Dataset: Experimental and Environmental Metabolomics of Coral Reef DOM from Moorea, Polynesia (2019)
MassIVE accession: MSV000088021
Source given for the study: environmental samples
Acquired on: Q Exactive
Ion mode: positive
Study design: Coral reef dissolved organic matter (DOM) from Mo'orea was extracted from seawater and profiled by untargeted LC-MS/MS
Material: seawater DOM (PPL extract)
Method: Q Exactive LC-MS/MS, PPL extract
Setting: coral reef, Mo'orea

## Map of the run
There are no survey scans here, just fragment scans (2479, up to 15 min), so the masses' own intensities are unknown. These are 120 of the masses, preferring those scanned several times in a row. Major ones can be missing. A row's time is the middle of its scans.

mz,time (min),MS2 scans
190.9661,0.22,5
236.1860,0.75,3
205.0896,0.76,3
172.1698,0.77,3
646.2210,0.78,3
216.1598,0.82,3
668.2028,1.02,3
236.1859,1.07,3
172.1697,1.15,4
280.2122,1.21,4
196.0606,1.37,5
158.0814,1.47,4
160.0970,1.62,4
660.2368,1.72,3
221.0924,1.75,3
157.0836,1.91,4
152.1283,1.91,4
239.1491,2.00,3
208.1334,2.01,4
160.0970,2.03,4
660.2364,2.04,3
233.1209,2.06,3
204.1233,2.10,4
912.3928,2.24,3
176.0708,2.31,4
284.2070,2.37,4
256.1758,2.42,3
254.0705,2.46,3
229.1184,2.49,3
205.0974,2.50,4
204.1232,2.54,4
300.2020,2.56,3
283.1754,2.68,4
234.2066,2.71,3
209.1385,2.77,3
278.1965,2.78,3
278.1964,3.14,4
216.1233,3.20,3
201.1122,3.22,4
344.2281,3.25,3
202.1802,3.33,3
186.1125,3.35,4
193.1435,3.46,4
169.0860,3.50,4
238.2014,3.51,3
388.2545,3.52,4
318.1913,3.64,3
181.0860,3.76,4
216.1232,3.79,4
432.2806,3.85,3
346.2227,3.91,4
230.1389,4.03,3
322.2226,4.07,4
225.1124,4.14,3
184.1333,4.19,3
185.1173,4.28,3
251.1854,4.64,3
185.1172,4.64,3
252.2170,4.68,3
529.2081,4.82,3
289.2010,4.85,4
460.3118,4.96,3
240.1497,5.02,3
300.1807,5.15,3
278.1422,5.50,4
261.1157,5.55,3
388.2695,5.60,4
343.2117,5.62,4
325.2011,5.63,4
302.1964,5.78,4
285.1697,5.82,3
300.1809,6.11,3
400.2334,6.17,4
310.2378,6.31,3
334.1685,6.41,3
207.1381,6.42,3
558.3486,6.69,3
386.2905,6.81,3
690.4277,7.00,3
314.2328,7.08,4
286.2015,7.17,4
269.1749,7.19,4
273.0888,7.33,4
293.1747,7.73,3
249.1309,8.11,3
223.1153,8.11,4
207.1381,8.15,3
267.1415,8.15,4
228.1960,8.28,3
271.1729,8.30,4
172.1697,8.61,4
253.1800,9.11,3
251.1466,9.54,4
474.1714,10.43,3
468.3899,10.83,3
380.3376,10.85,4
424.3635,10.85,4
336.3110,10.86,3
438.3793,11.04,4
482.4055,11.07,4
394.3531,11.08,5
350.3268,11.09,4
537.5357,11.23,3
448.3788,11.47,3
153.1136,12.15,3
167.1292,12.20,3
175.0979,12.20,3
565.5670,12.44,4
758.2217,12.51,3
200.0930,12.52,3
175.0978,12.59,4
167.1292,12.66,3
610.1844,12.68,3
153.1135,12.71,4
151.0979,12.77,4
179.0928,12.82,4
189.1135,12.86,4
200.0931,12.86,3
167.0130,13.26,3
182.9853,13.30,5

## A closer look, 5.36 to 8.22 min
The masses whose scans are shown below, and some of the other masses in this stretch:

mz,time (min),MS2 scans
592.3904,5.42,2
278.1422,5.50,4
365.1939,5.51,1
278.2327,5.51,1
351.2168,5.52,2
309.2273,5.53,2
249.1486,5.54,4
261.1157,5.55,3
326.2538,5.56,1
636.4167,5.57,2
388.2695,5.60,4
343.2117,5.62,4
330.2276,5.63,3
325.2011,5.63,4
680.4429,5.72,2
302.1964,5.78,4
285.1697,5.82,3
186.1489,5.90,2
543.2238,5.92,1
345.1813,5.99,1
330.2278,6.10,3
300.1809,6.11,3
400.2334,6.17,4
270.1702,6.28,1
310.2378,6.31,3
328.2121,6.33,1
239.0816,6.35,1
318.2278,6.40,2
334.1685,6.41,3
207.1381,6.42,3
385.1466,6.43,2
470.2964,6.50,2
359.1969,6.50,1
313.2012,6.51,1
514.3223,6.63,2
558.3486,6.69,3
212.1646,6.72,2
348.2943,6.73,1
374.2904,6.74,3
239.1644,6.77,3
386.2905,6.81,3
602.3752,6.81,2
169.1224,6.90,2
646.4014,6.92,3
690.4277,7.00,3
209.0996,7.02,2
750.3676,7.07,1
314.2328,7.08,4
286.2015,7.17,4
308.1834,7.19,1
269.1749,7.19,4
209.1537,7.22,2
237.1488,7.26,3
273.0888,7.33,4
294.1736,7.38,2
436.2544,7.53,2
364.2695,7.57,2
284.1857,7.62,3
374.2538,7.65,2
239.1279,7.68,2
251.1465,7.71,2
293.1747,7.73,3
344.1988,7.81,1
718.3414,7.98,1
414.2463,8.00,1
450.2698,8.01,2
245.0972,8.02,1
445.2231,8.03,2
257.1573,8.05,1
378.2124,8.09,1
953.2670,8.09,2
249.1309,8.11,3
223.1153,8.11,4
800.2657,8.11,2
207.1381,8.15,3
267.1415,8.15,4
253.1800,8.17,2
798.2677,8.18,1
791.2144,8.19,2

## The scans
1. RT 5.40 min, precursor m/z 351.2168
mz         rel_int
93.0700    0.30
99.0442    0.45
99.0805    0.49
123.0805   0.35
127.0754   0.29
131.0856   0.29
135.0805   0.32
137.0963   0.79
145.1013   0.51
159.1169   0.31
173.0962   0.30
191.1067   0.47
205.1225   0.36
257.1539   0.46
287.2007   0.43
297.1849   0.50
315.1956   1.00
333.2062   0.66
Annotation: The ion is C20H31O5+. Estimated probability 1.00.
Peak formulas, by exact mass: 333.2062 C20H29O4+ | 315.1956 C20H27O3+ | 297.1849 C20H25O2+ | 287.2007 C19H27O2+ | 257.1539 C17H21O2+ | 205.1225 C13H17O2+ | 191.1067 C12H15O2+ | 173.0962 C12H13O+ | 159.1169 C12H15+ | 145.1013 C11H13+ | 137.0963 C9H13O+ | 135.0805 C9H11O+ | 131.0856 C10H11+ | 127.0754 C7H11O2+ | 123.0805 C8H11O+ | 99.0805 C6H11O+ | 99.0442 C5H7O2+ | 93.0700 C7H9+

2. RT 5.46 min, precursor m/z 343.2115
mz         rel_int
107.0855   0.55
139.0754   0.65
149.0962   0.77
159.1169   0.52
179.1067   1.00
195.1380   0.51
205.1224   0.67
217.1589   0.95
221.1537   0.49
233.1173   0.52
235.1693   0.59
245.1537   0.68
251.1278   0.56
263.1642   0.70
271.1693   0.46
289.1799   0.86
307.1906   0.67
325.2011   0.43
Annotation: The ion is C18H31O6+. Estimated probability 1.00.
Peak formulas, by exact mass: 325.2011 C18H29O5+ | 307.1906 C18H27O4+ | 289.1799 C18H25O3+ | 271.1693 C18H23O2+ | 263.1642 C16H23O3+ | 245.1537 C16H21O2+ | 235.1693 C15H23O2+ | 221.1537 C14H21O2+ | 217.1589 C15H21O+ | 195.1380 C12H19O2+ | 179.1067 C11H15O2+ | 159.1169 C12H15+ | 149.0962 C10H13O+ | 139.0754 C8H11O2+ | 107.0855 C8H11+

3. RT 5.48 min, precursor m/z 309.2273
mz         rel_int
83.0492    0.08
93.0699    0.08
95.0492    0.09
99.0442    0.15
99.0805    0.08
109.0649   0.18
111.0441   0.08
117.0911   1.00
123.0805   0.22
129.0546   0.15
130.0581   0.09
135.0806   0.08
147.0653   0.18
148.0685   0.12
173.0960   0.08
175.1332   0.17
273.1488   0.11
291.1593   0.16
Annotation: Ion C15H33O6+, likely [M+H]+ of C15H32O6; structure open. Estimated probability 0.94.
Peak formulas, by exact mass: 175.1332 C9H19O3+ | 147.0653 C6H11O4+ | 135.0806 C9H11O+ | 129.0546 C6H9O3+ | 123.0805 C8H11O+ | 117.0911 C6H13O2+ | 111.0441 C6H7O2+ | 109.0649 C7H9O+ | 99.0805 C6H11O+ | 99.0442 C5H7O2+ | 95.0492 C6H7O+ | 93.0699 C7H9+ | 83.0492 C5H7O+

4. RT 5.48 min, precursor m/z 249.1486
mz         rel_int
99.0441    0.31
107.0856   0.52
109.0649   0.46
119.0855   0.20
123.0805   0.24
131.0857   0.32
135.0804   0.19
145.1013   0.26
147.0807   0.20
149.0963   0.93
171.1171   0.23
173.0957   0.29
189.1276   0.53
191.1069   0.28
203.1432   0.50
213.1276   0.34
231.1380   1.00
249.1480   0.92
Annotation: The ion is C15H21O3+. Estimated probability 1.00.
Peak formulas, by exact mass: 249.1480 C15H21O3+ precursor | 231.1380 C15H19O2+ | 213.1276 C15H17O+ | 203.1432 C14H19O+ | 191.1069 C12H15O2+ | 189.1276 C13H17O+ | 173.0957 C12H13O+ | 171.1171 C13H15+ | 149.0963 C10H13O+ | 147.0807 C10H11O+ | 145.1013 C11H13+ | 135.0804 C9H11O+ | 131.0857 C10H11+ | 123.0805 C8H11O+ | 119.0855 C9H11+ | 109.0649 C7H9O+ | 107.0856 C8H11+ | 99.0441 C5H7O2+

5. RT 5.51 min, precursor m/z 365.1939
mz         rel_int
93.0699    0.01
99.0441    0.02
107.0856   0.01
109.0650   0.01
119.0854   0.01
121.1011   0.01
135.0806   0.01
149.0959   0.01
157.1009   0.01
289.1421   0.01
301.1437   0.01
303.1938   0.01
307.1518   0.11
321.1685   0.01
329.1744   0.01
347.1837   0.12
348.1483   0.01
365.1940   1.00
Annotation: Ion C18H30NaO6+, likely [M+Na]+ of C18H30O6; structure open. Estimated probability 0.94.
Peak formulas, by exact mass: 365.1940 C18H30NaO6+ precursor | 347.1837 C18H28NaO5+ | 321.1685 C16H26NaO5+ | 307.1518 C15H24NaO5+ | 303.1938 C17H28NaO3+ | 289.1421 C15H22NaO4+ | 157.1009 C12H13+ | 149.0959 C10H13O+ | 135.0806 C9H11O+ | 119.0854 C9H11+ | 109.0650 C7H9O+ | 107.0856 C8H11+ | 99.0441 C5H7O2+ | 93.0699 C7H9+
Possible structures for C18H30O6 [M+Na]+ (probability): 2,3-Dinor-TXB2 (LMFA03030003), CCCCCC(O)C=CC1OC(O)CC(O)C1CC=CCC(=O)O: 6% | 2,3-Dinor-6-keto-prostaglandin F1 a, CCCCCC(O)C=CC1C(O)CC(O)C1CC(=O)CCC(=O)O: 5% | other: 89%

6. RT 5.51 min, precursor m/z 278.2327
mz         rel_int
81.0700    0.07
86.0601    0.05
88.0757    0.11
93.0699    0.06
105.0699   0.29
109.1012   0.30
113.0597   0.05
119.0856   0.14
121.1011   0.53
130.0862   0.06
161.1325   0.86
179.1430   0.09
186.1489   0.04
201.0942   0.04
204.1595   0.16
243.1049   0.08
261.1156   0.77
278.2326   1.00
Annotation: Ion C14H32NO4+, likely [M+H]+ of C14H31NO4; structure open. Estimated probability 0.93.
Peak formulas, by exact mass: 278.2326 C14H32NO4+ precursor | 204.1595 C10H22NO3+ | 179.1430 C12H19O+ | 161.1325 C12H17+ | 130.0862 C6H12NO2+ | 119.0856 C9H11+ | 113.0597 C6H9O2+ | 109.1012 C8H13+ | 105.0699 C8H9+ | 93.0699 C7H9+ | 88.0757 C4H10NO+ | 86.0601 C4H8NO+ | 81.0700 C6H9+
Possible structures for C14H31NO4 [M+H]+ (probability): 1-butoxy-3-[(3-butoxy-2-hydroxypropyl)amino]propan-2-ol, CCCCOCC(O)CNCC(O)COCCCC: 27% | other: 73%

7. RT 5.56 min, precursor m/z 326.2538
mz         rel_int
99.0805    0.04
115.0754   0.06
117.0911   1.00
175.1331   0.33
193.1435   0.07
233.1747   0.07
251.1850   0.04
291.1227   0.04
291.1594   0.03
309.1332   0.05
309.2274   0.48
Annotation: Appears at about the same time as scan 3, and together they fit one molecule, C15H32O6, as [M+H]+ there and [M+NH4]+ here. [M+NH4]+ of C15H32O6; a weak lead is PPG (5), CC(O)COC(C)COC(C)COC(C)COC(C)CO or something close to it. Estimated probability 0.55. Likely class: Organooxygen compounds.
Peak formulas, by exact mass: 309.2274 C15H33O6+ | 233.1747 C12H25O4+ | 193.1435 C9H21O4+ | 175.1331 C9H19O3+ | 117.0911 C6H13O2+ | 115.0754 C6H11O2+ | 99.0805 C6H11O+
Possible structures for C15H32O6 [M+NH4]+ (probability): PPG (5), CC(O)COC(C)COC(C)COC(C)COC(C)CO: 32% | OCCCOCCCOCCCOCCCOCCCO: 22% | CC(O)COCC(C)OCC(C)OCC(C)OCC(C)O (in silico): 6% | CC(O)COC(C)COCC(C)OCC(C)OCC(C)O: 4% | CC(O)COCC(C)OC(C)COCC(C)OC(C)CO: 3% | other: 33%

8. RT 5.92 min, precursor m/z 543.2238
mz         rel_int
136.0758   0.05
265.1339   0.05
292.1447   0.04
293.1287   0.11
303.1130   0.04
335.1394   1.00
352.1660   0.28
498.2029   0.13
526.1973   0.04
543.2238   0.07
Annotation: Ion formula probably C30H31N4O6+. Estimated probability 0.81.
Peak formulas, by exact mass: 543.2238 C30H31N4O6+ precursor | 526.1973 C30H28N3O6+ | 498.2029 C29H28N3O5+ | 352.1660 C20H22N3O3+ | 335.1394 C20H19N2O3+ | 303.1130 C19H15N2O2+ | 293.1287 C18H17N2O2+ | 292.1447 C18H18N3O+ | 265.1339 C17H17N2O+ | 136.0758 C8H10NO+

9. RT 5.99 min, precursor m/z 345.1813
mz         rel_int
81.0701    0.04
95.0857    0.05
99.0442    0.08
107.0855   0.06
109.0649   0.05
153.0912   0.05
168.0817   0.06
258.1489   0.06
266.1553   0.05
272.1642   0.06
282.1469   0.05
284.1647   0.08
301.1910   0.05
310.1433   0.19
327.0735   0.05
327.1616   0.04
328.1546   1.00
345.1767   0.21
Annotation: The ion is C19H25N2O4+. Estimated probability 0.98.
Peak formulas, by exact mass: 328.1546 C19H22NO4+ | 310.1433 C19H20NO3+ | 301.1910 C18H25N2O2+ | 284.1647 C18H22NO2+ | 272.1642 C17H22NO2+ | 258.1489 C16H20NO2+ | 168.0817 C12H10N+ | 153.0912 C9H13O2+ | 109.0649 C7H9O+ | 107.0855 C8H11+ | 99.0442 C5H7O2+ | 95.0857 C7H11+ | 81.0701 C6H9+

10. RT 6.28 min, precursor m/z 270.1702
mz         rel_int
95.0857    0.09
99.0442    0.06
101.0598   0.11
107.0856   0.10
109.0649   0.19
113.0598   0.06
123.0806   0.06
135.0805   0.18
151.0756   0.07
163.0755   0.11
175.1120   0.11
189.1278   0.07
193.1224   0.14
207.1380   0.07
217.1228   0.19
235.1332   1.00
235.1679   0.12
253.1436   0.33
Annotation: The ion is C14H24NO4+. Estimated probability 1.00.
Peak formulas, by exact mass: 253.1436 C14H21O4+ | 235.1332 C14H19O3+ | 217.1228 C14H17O2+ | 207.1380 C13H19O2+ | 193.1224 C12H17O2+ | 189.1278 C13H17O+ | 175.1120 C12H15O+ | 151.0756 C9H11O2+ | 135.0805 C9H11O+ | 123.0806 C8H11O+ | 113.0598 C6H9O2+ | 109.0649 C7H9O+ | 107.0856 C8H11+ | 101.0598 C5H9O2+ | 99.0442 C5H7O2+ | 95.0857 C7H11+

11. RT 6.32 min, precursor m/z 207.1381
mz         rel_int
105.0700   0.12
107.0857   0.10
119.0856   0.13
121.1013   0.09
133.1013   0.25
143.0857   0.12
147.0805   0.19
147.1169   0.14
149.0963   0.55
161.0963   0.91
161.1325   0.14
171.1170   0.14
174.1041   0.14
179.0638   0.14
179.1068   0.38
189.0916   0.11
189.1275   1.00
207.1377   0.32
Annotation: Ion C13H19O2+, likely [M+H]+ of C13H18O2; structure open. Estimated probability 0.89.
Peak formulas, by exact mass: 207.1377 C13H19O2+ precursor | 189.1275 C13H17O+ | 179.1068 C11H15O2+ | 174.1041 C12H14O+• | 171.1170 C13H15+ | 161.1325 C12H17+ | 161.0963 C11H13O+ | 149.0963 C10H13O+ | 147.1169 C11H15+ | 147.0805 C10H11O+ | 143.0857 C11H11+ | 133.1013 C10H13+ | 119.0856 C9H11+ | 107.0857 C8H11+ | 105.0700 C8H9+

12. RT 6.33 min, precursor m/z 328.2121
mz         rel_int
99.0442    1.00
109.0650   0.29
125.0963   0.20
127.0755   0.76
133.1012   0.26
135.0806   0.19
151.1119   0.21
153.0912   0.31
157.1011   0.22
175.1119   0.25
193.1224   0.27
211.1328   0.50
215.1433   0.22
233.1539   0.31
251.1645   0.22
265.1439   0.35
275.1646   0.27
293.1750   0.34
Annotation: The ion is C17H30NO5+. Estimated probability 1.00.
Peak formulas, by exact mass: 293.1750 C17H25O4+ | 275.1646 C17H23O3+ | 265.1439 C15H21O4+ | 251.1645 C15H23O3+ | 233.1539 C15H21O2+ | 215.1433 C15H19O+ | 211.1328 C12H19O3+ | 193.1224 C12H17O2+ | 175.1119 C12H15O+ | 157.1011 C12H13+ | 153.0912 C9H13O2+ | 151.1119 C10H15O+ | 135.0806 C9H11O+ | 133.1012 C10H13+ | 127.0755 C7H11O2+ | 125.0963 C8H13O+ | 109.0650 C7H9O+ | 99.0442 C5H7O2+

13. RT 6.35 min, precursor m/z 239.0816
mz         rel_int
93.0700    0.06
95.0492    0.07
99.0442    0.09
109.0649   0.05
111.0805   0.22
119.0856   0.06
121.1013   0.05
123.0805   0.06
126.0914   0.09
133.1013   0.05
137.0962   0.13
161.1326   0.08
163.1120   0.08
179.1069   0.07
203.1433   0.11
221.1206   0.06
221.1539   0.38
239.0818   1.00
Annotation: Small ions: 163.1120 C11H15O+, 137.0962 C9H13O+, 133.1013 C10H13+, 123.0805 C8H11O+, 119.0856 C9H11+, 111.0805 C7H11O+, 109.0649 C7H9O+, 99.0442 C5H7O2+, 95.0492 C6H7O+, 93.0700 C7H9+.

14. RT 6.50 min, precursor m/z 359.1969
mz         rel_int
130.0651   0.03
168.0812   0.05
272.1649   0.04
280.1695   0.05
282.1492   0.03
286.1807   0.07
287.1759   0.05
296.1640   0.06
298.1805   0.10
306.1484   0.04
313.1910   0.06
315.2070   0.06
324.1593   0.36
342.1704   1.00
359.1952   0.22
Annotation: Ion C20H27N2O4+, likely [M+H]+ of C20H26N2O4; structure open. Estimated probability 0.88.
Peak formulas, by exact mass: 359.1952 C20H27N2O4+ precursor | 342.1704 C20H24NO4+ | 324.1593 C20H22NO3+ | 315.2070 C19H27N2O2+ | 313.1910 C19H25N2O2+ | 306.1484 C20H20NO2+ | 298.1805 C19H24NO2+ | 296.1640 C19H22NO2+ | 287.1759 C17H23N2O2+ | 286.1807 C18H24NO2+ | 280.1695 C19H22NO+ | 272.1649 C17H22NO2+ | 168.0812 C12H10N+
Possible structures for C20H26N2O4 [M+H]+ (probability): O=C(O)CCCCCCCC1NC(C(=O)O)Cc2c1[nH]c1ccccc21 (in silico): 17% | other: 83%

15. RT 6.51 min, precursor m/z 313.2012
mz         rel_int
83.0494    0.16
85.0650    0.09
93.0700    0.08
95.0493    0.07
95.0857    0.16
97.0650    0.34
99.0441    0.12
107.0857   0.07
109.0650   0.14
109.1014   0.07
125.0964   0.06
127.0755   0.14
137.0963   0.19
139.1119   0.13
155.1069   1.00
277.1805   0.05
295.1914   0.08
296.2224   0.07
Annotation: The ion is C17H29O5+. Estimated probability 0.99.
Peak formulas, by exact mass: 295.1914 C17H27O4+ | 277.1805 C17H25O3+ | 155.1069 C9H15O2+ | 139.1119 C9H15O+ | 137.0963 C9H13O+ | 127.0755 C7H11O2+ | 125.0964 C8H13O+ | 109.1014 C8H13+ | 109.0650 C7H9O+ | 107.0857 C8H11+ | 99.0441 C5H7O2+ | 97.0650 C6H9O+ | 95.0857 C7H11+ | 95.0493 C6H7O+ | 93.0700 C7H9+ | 85.0650 C5H9O+ | 83.0494 C5H7O+

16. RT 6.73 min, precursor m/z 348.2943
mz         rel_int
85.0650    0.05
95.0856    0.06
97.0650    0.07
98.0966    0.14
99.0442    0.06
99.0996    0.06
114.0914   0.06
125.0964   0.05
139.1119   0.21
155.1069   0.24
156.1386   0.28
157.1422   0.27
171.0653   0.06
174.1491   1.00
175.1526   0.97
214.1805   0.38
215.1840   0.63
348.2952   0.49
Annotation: Ion formula probably C18H39N2O4+. What was isolated is the M+1 isotope of that ion. Estimated probability 0.83.

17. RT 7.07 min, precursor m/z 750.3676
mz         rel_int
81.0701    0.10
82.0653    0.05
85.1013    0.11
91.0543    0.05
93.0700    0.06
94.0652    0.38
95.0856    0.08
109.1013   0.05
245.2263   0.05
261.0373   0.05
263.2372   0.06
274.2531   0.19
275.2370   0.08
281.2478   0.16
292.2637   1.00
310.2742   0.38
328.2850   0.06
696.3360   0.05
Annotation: Formula candidates: C31H61NO17P+, score 0.73; C36H57NNaO14+, score 0.18. Top candidate: [M+H]+ of C31H60NO17P. Assuming C31H61NO17P+: fragment formulas: 696.3360 C31H55NO14P+, 328.2850 C19H38NO3+, 310.2742 C19H36NO2+, 292.2637 C19H34NO+, 281.2478 C18H33O2+, 275.2370 C19H31O+, 274.2531 C19H32N+, 263.2372 C18H31O+, 261.0373 C6H14O9P+, 245.2263 C18H29+, 109.1013 C8H13+, 95.0856 C7H11+, 94.0652 C6H8N+, 93.0700 C7H9+, 91.0543 C7H7+, 85.1013 C6H13+, 82.0653 C5H8N+, 81.0701 C6H9+.

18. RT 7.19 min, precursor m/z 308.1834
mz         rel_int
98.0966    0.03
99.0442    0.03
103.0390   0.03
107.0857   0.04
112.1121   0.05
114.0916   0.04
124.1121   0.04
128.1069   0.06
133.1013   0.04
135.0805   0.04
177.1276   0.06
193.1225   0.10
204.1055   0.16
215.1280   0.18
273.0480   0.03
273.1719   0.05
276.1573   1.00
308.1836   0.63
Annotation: The ion is C15H27NNaO4+. This ion alone may not settle the call. Estimated probability 0.96.
Peak formulas, by exact mass: 308.1836 C15H27NNaO4+ precursor | 276.1573 C14H23NNaO3+ | 215.1280 C11H19O4+ | 193.1225 C12H17O2+ | 177.1276 C12H17O+ | 128.1069 C7H14NO+ | 124.1121 C8H14N+ | 114.0916 C6H12NO+ | 112.1121 C7H14N+

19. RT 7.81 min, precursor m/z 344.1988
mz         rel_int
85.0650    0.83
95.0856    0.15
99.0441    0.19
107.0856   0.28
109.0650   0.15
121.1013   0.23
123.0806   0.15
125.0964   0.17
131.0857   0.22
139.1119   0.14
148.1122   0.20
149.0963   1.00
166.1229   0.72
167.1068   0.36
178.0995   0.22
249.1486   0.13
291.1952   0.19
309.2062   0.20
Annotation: Small ions: 167.1068 C10H15O2+, 166.1229 C10H16NO+, 149.0963 C10H13O+, 148.1122 C10H14N+, 139.1119 C9H15O+, 131.0857 C10H11+, 125.0964 C8H13O+, 123.0806 C8H11O+, 109.0650 C7H9O+, 107.0856 C8H11+, 99.0441 C5H7O2+, 95.0856 C7H11+, 85.0650 C5H9O+. Formula candidates: C17H31NO4P+, score 0.35.

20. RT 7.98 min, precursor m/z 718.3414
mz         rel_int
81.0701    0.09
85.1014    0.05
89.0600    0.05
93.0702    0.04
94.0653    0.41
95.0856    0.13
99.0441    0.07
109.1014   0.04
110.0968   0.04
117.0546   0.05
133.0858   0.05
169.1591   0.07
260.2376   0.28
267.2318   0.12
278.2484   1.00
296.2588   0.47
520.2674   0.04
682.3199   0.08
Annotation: Small ions: 169.1591 C11H21O+, 117.0546 C5H9O3+, 99.0441 C5H7O2+, 95.0856 C7H11+, 94.0653 C6H8N+, 89.0600 C4H9O2+, 81.0701 C6H9+. Formula candidates: C30H57NO16P+, score 0.35; C35H53NNaO13+, score 0.09.

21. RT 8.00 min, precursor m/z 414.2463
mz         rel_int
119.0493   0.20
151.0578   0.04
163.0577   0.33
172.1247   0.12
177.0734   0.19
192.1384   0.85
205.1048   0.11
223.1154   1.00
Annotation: Level 4: C25H35NO2S | [M+H]+.
Peak formulas, by exact mass: 223.1154 C13H19OS+ | 205.1048 C13H17S+ | 192.1384 C12H18NO+ | 177.0734 C11H13S+ | 172.1247 C13H16+• | 163.0577 C10H11S+ | 151.0578 C9H11S+ | 119.0493 C8H7O+

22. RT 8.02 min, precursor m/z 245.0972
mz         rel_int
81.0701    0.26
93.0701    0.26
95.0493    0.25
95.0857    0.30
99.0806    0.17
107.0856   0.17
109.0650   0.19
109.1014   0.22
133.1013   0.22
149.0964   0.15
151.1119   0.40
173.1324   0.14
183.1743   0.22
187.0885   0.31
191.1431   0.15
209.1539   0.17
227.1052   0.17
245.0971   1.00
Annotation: The ion is C13H18NaOS+. This ion alone may not settle the call. Estimated probability 0.93.
Peak formulas, by exact mass: 245.0971 C13H18NaOS+ precursor | 173.1324 C13H17+ | 151.1119 C10H15O+ | 149.0964 C10H13O+ | 133.1013 C10H13+ | 109.1014 C8H13+ | 109.0650 C7H9O+ | 107.0856 C8H11+ | 99.0806 C6H11O+ | 95.0857 C7H11+ | 95.0493 C6H7O+ | 93.0701 C7H9+ | 81.0701 C6H9+

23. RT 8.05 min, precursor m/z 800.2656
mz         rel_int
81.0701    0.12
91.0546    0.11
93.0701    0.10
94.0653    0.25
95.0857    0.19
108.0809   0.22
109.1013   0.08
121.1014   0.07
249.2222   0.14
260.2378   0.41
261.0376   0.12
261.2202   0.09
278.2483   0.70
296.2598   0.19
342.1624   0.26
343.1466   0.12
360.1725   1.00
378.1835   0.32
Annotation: Small ions: 109.1013 C8H13+, 108.0809 C7H10N+, 95.0857 C7H11+, 94.0653 C6H8N+, 93.0701 C7H9+, 91.0546 C7H7+, 81.0701 C6H9+.

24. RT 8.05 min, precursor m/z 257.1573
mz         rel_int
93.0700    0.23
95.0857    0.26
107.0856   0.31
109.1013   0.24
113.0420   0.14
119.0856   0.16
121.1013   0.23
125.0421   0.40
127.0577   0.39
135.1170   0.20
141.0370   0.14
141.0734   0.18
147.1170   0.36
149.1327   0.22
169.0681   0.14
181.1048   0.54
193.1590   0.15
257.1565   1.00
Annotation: The ion is C14H25O2S+. Estimated probability 0.97.
Peak formulas, by exact mass: 257.1565 C14H25O2S+ precursor | 193.1590 C13H21O+ | 181.1048 C11H17S+ | 169.0681 C9H13OS+ | 149.1327 C11H17+ | 147.1170 C11H15+ | 141.0734 C8H13S+ | 141.0370 C7H9OS+ | 135.1170 C10H15+ | 127.0577 C7H11S+ | 125.0421 C7H9S+ | 119.0856 C9H11+ | 113.0420 C6H9S+ | 109.1013 C8H13+ | 107.0856 C8H11+ | 95.0857 C7H11+ | 93.0700 C7H9+

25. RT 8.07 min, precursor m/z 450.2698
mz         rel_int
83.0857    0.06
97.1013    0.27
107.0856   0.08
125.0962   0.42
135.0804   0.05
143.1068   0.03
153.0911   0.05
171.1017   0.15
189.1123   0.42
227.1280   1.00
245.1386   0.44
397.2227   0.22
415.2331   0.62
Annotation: Ion formula probably C21H40NO9+.
Peak formulas, by exact mass: 415.2331 C21H35O8+ | 397.2227 C21H33O7+ | 245.1386 C12H21O5+ | 227.1280 C12H19O4+ | 189.1123 C9H17O4+ | 171.1017 C9H15O3+ | 153.0911 C9H13O2+ | 135.0804 C9H11O+ | 125.0962 C8H13O+ | 107.0856 C8H11+ | 97.1013 C7H13+ | 83.0857 C6H11+

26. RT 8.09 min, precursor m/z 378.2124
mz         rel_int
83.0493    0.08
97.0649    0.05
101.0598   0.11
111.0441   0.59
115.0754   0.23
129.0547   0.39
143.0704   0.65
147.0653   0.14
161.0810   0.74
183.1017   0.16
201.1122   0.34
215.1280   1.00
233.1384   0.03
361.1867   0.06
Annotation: Ion C17H32NO8+, likely [M+NH4]+ of C17H28O8; structure open. Estimated probability 1.00. Likely class: Carboxylic acids and derivatives.
Peak formulas, by exact mass: 361.1867 C17H29O8+ | 215.1280 C11H19O4+ | 201.1122 C10H17O4+ | 183.1017 C10H15O3+ | 161.0810 C7H13O4+ | 147.0653 C6H11O4+ | 143.0704 C7H11O3+ | 129.0547 C6H9O3+ | 115.0754 C6H11O2+ | 111.0441 C6H7O2+ | 101.0598 C5H9O2+ | 97.0649 C6H9O+ | 83.0493 C5H7O+
Possible structures for C17H28O8 [M+NH4]+ (probability): COC(=O)CCCCC(=O)OCCCCOC(=O)CCCCC(=O)O (in silico): 7% | O=C(O)CCCCCC(=O)OCCCCOC(=O)CCCCC(=O)O (in silico): 4% | other: 89%

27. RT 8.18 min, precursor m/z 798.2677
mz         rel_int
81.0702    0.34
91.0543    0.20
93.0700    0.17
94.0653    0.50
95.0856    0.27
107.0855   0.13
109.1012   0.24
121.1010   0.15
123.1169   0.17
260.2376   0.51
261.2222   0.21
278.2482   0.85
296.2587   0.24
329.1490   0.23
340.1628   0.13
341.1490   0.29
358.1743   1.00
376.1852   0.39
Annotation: Small ions: 123.1169 C9H15+, 109.1012 C8H13+, 107.0855 C8H11+, 95.0856 C7H11+, 94.0653 C6H8N+, 93.0700 C7H9+, 91.0543 C7H7+, 81.0702 C6H9+.

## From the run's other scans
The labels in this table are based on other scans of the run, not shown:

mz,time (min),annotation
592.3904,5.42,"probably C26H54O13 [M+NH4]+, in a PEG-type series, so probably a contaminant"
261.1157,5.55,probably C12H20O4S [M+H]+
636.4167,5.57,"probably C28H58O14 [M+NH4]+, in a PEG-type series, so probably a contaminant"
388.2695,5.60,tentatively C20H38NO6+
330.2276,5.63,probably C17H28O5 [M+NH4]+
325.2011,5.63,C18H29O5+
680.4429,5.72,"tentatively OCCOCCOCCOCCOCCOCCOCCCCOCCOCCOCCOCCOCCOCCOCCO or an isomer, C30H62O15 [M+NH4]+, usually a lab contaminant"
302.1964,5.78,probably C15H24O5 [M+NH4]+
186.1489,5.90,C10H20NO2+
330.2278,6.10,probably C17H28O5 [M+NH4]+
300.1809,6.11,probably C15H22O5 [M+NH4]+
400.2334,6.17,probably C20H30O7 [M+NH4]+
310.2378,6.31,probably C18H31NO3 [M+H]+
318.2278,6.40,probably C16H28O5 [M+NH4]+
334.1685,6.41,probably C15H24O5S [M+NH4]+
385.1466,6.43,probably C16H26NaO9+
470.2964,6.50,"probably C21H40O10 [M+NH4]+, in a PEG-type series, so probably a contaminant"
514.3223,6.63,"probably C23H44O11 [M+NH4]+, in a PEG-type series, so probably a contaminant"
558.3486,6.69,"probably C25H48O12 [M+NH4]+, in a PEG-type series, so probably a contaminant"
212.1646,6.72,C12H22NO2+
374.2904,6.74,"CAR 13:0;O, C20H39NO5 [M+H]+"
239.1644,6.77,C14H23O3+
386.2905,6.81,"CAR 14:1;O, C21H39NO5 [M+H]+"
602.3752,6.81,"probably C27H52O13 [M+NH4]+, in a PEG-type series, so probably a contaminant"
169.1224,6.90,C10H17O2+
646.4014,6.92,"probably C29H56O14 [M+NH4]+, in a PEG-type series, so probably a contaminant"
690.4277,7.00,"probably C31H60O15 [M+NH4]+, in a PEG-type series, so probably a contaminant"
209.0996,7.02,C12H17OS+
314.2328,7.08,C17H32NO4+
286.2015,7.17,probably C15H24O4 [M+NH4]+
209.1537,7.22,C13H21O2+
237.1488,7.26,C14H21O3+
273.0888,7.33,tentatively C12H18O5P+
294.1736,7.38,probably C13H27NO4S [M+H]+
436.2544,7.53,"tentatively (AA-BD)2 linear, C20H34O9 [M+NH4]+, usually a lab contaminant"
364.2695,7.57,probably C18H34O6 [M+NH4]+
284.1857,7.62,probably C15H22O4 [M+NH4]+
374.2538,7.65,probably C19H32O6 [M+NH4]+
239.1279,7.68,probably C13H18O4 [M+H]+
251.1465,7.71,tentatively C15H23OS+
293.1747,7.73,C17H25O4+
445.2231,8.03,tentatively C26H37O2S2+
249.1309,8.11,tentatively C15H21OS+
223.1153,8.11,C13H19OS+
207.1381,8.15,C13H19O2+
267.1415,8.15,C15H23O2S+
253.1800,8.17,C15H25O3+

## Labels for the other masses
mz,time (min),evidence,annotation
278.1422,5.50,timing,probably [M+NH4]+ of the molecule that gives 261.1157 (C12H20O4S)
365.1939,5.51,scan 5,probably C18H30O6 [M+Na]+
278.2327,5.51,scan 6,probably C14H31NO4 [M+H]+
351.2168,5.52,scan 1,C20H31O5+
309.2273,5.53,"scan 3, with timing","probably [M+H]+ of the molecule that gives 326.2538 (tentatively PPG (5) or an isomer), usually a lab contaminant"
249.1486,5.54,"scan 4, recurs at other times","C15H21O3+ (perhaps background, or a peak's tail)"
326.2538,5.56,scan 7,"tentatively PPG (5) or an isomer, C15H32O6 [M+NH4]+, usually a lab contaminant"
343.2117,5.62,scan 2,C18H31O6+
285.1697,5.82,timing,probably [M+H]+ of the molecule that gives 302.1964 (C15H24O5)
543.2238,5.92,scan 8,tentatively C30H31N4O6+
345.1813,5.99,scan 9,C19H25N2O4+
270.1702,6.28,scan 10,C14H24NO4+
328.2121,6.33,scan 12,C17H30NO5+
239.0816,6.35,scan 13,unknown
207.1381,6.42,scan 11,probably C13H18O2 [M+H]+
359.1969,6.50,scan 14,probably C20H26N2O4 [M+H]+
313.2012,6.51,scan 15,C17H29O5+
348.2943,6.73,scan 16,perhaps an isotope peak of C18H39N2O4+
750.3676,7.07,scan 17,unknown
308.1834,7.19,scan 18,probably C15H27NNaO4+
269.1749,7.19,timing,probably [M+H]+ of the molecule that gives 286.2015 (C15H24O4)
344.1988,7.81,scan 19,unknown
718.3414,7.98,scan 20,unknown
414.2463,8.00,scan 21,probably C25H35NO2S [M+H]+
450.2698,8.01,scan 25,tentatively C21H40NO9+
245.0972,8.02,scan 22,probably C13H18NaOS+
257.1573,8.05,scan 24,C14H25O2S+
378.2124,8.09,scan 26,probably C17H28O8 [M+NH4]+
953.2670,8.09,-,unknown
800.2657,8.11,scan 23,unknown
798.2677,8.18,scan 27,unknown
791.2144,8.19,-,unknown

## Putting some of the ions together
- At 5.55 min, 2 masses probably come from one molecule, C12H20O4S: 261.1157 [M+H]+ and 278.1422 [M+NH4]+.
- At 5.56 min, 2 masses probably come from one molecule, tentatively PPG (5) or an isomer (C15H32O6), usually a lab contaminant: 326.2538 [M+NH4]+ and 309.2273 [M+H]+.
- At 5.78 min, 2 masses probably come from one molecule, C15H24O5: 302.1964 [M+NH4]+ and 285.1697 [M+H]+.
- At 7.17 min, 2 masses probably come from one molecule, C15H24O4: 286.2015 [M+NH4]+ and 269.1749 [M+H]+.